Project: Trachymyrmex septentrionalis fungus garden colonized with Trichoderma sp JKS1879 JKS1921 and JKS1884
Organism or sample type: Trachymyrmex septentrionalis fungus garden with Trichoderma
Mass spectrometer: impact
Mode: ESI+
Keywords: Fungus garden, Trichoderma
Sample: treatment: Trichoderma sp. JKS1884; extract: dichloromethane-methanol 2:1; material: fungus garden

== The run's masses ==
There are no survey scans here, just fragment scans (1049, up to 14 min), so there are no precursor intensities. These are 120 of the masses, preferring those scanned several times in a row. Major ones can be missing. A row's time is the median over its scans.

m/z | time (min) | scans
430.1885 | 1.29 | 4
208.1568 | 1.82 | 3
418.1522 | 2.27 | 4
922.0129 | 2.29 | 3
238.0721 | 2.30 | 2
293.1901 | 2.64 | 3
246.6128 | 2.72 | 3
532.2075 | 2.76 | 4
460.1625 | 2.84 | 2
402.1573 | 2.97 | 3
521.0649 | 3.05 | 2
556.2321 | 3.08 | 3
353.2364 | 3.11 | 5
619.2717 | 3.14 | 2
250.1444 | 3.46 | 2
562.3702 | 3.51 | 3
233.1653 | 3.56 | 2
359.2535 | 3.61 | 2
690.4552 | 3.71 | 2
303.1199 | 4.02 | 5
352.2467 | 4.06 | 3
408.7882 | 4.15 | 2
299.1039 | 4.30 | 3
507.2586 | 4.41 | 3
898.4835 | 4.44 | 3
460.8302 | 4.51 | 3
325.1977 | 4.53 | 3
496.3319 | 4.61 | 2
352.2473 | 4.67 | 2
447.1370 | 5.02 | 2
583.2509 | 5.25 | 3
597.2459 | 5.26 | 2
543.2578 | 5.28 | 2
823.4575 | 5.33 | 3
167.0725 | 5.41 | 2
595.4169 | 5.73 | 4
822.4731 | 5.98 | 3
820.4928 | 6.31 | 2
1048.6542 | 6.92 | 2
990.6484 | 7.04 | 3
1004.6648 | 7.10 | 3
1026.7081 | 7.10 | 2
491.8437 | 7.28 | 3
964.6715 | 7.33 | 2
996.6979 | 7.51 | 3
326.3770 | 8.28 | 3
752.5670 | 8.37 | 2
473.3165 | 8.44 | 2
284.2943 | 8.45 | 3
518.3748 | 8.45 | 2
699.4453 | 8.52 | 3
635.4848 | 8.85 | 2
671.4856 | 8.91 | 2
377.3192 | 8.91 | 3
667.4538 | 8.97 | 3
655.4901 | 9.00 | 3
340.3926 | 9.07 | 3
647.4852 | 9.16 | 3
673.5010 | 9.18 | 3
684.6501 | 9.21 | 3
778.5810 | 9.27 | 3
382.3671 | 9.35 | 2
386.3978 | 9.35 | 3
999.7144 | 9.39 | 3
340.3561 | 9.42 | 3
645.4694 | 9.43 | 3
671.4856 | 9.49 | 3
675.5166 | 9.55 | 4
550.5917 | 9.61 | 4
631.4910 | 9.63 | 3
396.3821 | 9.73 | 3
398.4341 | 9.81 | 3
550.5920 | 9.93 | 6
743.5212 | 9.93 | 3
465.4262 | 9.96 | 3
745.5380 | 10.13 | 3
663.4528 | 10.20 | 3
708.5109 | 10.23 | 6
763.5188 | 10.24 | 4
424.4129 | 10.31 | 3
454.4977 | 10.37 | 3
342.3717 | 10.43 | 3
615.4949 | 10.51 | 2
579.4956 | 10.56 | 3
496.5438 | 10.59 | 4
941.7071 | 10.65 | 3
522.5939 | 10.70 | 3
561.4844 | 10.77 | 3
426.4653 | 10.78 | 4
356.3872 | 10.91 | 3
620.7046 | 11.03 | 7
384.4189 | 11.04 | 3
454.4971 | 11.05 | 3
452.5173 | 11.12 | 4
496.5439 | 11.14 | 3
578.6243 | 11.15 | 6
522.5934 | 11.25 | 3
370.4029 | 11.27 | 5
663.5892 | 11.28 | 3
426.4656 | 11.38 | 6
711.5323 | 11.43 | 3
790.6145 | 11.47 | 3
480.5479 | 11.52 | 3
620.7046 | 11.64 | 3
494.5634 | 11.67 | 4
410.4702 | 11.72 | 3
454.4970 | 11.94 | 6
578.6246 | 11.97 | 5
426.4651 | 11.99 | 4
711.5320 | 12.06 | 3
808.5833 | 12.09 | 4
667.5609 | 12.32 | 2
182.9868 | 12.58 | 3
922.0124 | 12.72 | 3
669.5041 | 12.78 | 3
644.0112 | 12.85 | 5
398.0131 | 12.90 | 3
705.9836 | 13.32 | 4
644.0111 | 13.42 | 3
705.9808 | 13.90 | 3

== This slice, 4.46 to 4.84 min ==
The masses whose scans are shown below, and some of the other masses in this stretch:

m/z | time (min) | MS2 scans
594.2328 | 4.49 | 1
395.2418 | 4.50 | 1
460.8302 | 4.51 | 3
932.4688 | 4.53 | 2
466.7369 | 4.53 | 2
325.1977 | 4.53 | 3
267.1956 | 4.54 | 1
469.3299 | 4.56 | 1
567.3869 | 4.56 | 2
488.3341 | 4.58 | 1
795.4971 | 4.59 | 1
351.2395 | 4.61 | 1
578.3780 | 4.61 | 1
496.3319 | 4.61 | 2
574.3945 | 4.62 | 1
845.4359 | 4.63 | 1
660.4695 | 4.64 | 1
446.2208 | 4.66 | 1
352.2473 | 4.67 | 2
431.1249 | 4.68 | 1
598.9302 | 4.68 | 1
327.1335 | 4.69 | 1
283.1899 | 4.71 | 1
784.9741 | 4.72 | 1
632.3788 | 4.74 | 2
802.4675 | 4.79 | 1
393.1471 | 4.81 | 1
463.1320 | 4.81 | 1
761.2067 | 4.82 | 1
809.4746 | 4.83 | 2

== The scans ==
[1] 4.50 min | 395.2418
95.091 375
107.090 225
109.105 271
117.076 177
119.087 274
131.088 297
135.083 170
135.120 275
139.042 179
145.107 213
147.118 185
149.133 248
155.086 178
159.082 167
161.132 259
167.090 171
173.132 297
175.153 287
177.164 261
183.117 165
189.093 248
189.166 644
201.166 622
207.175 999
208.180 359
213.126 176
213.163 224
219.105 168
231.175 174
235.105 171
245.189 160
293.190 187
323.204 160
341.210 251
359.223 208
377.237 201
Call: Tentative composition C22H35O6+. (p = 0.83).
Peaks: m/z 119.087 C9H11+; m/z 147.118 C11H15+; m/z 149.133 C11H17+; m/z 155.086 C12H11+; m/z 159.082 C11H11O+; m/z 177.164 C13H21+; m/z 183.117 C14H15+; m/z 189.093 C12H13O2+; m/z 189.166 C14H21+; m/z 201.166 C15H21+ loss of C7H14O6; m/z 207.175 C14H23O+ loss of C8H12O5; m/z 231.175 C16H23O+ loss of C6H12O5; m/z 293.190 C21H25O+; m/z 323.204 C22H27O2+; m/z 341.210 C22H29O3+ loss of 3 H2O; m/z 359.223 C22H31O4+ loss of 2 H2O; m/z 377.237 C22H33O5+ loss of H2O

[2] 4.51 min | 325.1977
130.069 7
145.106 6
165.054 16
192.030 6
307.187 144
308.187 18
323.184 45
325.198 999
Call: Tentative composition C16H30NaO5+. A better scan would help confirm this.

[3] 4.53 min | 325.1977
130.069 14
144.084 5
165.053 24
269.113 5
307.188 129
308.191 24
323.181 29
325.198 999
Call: Tentative composition C16H30NaO5+. (p = 0.66).
Possible structures for C16H30O5 [M+Na]+ (probability): 0.37 Gemcabene, CC(C)(CCCCOCCCCC(C)(C)C(=O)O)C(=O)O; 0.63 other
Peaks: m/z 165.053 C7H10NaO3+ loss of C9H20O2; m/z 307.188 C16H28NaO4+ loss of H2O; m/z 325.198 C16H30NaO5+ precursor

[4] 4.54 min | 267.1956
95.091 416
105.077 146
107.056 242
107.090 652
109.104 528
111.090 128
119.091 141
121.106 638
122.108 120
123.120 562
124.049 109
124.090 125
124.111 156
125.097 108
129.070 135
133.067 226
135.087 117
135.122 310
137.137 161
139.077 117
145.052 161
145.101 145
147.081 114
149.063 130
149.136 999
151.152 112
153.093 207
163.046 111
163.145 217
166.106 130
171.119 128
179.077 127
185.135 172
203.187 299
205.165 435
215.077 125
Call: Tentative composition C16H27O3+.

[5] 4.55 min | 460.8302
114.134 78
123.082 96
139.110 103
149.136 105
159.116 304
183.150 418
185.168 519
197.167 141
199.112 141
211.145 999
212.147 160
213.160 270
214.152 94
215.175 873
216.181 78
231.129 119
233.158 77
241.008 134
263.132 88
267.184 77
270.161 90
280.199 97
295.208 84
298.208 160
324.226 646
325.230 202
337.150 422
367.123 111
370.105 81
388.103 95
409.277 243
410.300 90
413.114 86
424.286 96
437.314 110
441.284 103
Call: Low-mass fragments fit 123.082 C8H11O+. No formula scored well. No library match.

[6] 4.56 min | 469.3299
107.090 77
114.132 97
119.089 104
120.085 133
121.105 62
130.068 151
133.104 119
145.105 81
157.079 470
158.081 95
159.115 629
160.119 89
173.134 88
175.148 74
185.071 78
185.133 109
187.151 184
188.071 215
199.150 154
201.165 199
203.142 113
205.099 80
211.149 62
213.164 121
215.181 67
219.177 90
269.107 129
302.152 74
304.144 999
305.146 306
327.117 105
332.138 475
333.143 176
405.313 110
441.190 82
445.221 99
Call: Composition C30H45O4+; not identified further. A better scan would help confirm this. Much of the strong signal is not assigned to this ion.

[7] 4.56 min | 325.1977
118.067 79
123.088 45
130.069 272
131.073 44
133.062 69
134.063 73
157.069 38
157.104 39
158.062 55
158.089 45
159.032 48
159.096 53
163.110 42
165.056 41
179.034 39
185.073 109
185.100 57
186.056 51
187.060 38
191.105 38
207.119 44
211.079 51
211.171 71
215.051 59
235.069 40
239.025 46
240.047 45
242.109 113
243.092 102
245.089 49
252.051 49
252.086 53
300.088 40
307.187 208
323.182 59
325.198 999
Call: Tentative composition C16H30NaO5+. A better scan would help confirm this.

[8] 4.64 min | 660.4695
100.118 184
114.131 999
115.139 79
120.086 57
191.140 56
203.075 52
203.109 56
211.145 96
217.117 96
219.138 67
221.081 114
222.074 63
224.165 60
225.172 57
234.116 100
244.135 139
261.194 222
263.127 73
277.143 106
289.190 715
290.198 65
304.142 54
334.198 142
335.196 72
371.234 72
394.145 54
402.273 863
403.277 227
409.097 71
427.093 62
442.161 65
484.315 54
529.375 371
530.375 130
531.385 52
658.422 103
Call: Tentative composition C36H62N5O6+. (p = 0.58).
Peaks: m/z 191.140 C8H19N2O3+; m/z 203.109 C13H15O2+; m/z 211.145 C11H19N2O2+; m/z 221.081 C12H13O4+; m/z 222.074 C6H12N3O6+; m/z 224.165 C13H22NO2+; m/z 225.172 C11H21N4O+; m/z 244.135 C15H18NO2+; m/z 261.194 C11H25N4O3+; m/z 277.143 C11H21N2O6+; m/z 304.142 C14H18N5O3+; m/z 334.198 C14H28N3O6+; m/z 371.234 C22H31N2O3+; m/z 402.273 C18H36N5O5+; m/z 484.315 C23H42N5O6+ loss of C13H20; m/z 529.375 C30H49N4O4+ loss of C6H13NO2

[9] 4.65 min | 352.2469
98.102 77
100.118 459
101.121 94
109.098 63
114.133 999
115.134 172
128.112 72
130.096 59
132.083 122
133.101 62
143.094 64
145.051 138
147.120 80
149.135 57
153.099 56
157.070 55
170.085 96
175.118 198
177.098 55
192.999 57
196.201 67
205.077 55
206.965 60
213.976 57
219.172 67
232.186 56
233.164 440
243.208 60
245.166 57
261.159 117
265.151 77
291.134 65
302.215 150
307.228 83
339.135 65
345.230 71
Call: Low-mass fragments fit 132.083 C9H10N+. No formula scored well. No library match.

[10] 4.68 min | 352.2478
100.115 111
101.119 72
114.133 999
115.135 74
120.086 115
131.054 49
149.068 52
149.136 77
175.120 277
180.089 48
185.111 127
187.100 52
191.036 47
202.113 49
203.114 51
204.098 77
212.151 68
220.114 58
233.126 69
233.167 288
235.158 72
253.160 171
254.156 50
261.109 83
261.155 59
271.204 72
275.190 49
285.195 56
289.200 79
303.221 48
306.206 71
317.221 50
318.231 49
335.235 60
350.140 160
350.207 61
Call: Tentative composition C20H34NO4+. Much of the strong signal is not assigned to this ion.

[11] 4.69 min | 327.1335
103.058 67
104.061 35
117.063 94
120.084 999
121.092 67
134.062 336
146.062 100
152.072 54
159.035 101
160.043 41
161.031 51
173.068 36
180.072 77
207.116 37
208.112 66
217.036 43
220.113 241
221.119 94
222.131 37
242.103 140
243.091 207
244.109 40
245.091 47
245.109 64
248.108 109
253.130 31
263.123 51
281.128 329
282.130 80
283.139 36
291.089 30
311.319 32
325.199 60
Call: Likely formula C18H18N2O4 ([M+H]+, ion C18H19N2O4+). Much of the strong signal is not assigned to this ion.

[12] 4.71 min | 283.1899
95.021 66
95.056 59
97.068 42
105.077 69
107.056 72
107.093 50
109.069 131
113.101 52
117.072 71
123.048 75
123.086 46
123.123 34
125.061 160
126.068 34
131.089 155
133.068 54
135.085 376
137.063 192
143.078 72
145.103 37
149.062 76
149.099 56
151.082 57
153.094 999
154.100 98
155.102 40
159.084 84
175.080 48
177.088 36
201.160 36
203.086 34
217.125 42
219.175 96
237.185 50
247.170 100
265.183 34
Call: Composition C16H27O4+; not identified further. Much of the strong signal is not assigned to this ion.

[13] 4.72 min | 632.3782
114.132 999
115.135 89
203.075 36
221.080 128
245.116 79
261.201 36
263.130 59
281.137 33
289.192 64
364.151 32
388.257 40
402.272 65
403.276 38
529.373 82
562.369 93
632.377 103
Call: Likely formula C36H49N5O5 ([M+H]+, ion C36H50N5O5+). Much of the strong signal is not assigned to this ion.

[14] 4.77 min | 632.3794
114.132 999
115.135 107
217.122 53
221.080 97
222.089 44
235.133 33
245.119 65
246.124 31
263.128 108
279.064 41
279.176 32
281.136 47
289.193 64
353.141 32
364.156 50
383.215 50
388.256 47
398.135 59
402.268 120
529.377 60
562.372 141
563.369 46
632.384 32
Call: Likely formula C36H49N5O5 ([M+H]+, ion C36H50N5O5+). Much of the strong signal is not assigned to this ion.

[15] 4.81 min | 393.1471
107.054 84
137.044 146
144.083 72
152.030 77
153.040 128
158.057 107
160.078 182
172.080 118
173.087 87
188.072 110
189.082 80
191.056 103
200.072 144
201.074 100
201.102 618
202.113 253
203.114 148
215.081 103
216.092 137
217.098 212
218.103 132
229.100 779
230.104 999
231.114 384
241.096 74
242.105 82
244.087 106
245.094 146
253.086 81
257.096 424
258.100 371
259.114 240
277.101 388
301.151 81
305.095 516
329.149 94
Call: Formula candidates: C19H25N2O5S+, score 0.58. If right, neutral C19H24N2O5S, [M+H]+. If C19H25N2O5S+: peaks explained: 329.149 C18H21N2O4+, 305.095 C15H17N2O3S+, 277.101 C14H17N2O2S+, 259.114 C11H19N2O3S+, 257.096 C11H17N2O3S+, 245.094 C13H13N2O3+, 231.114 C13H15N2O2+, 230.104 C10H16NO5+, 218.103 C9H16NO5+, 217.098 C12H13N2O2+, 201.102 C12H13N2O+, 201.074 C13H13S+, 200.072 C12H10NO2+, 188.072 C11H10NO2+, 172.080 C8H14NOS+, 160.078 C10H10NO+, 137.044 C8H9S+, 107.054 C4H11OS+. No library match.

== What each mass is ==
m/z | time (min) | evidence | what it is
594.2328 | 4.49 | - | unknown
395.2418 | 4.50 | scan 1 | tentatively C22H35O6+
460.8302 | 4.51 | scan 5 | unknown
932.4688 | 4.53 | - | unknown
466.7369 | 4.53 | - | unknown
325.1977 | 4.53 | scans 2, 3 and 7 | tentatively C16H30NaO5+
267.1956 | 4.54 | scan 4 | tentatively C16H27O3+
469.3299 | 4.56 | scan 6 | probably C30H45O4+ (the spectrum may be mixed)
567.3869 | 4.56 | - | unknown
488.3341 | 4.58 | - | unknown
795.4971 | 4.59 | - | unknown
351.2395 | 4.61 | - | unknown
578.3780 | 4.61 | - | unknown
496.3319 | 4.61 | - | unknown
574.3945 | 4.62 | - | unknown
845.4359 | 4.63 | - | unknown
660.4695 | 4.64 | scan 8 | tentatively C36H62N5O6+
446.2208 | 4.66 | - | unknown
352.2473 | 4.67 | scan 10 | tentatively C20H34NO4+ (the spectrum may be mixed)
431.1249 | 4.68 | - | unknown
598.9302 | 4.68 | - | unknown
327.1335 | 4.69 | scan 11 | probably C18H18N2O4 [M+H]+ (the spectrum may be mixed)
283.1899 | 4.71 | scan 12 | probably C16H27O4+ (the spectrum may be mixed)
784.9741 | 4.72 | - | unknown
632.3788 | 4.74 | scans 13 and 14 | probably C36H49N5O5 [M+H]+ (the spectrum may be mixed)
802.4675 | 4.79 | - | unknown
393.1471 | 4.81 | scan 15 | unknown
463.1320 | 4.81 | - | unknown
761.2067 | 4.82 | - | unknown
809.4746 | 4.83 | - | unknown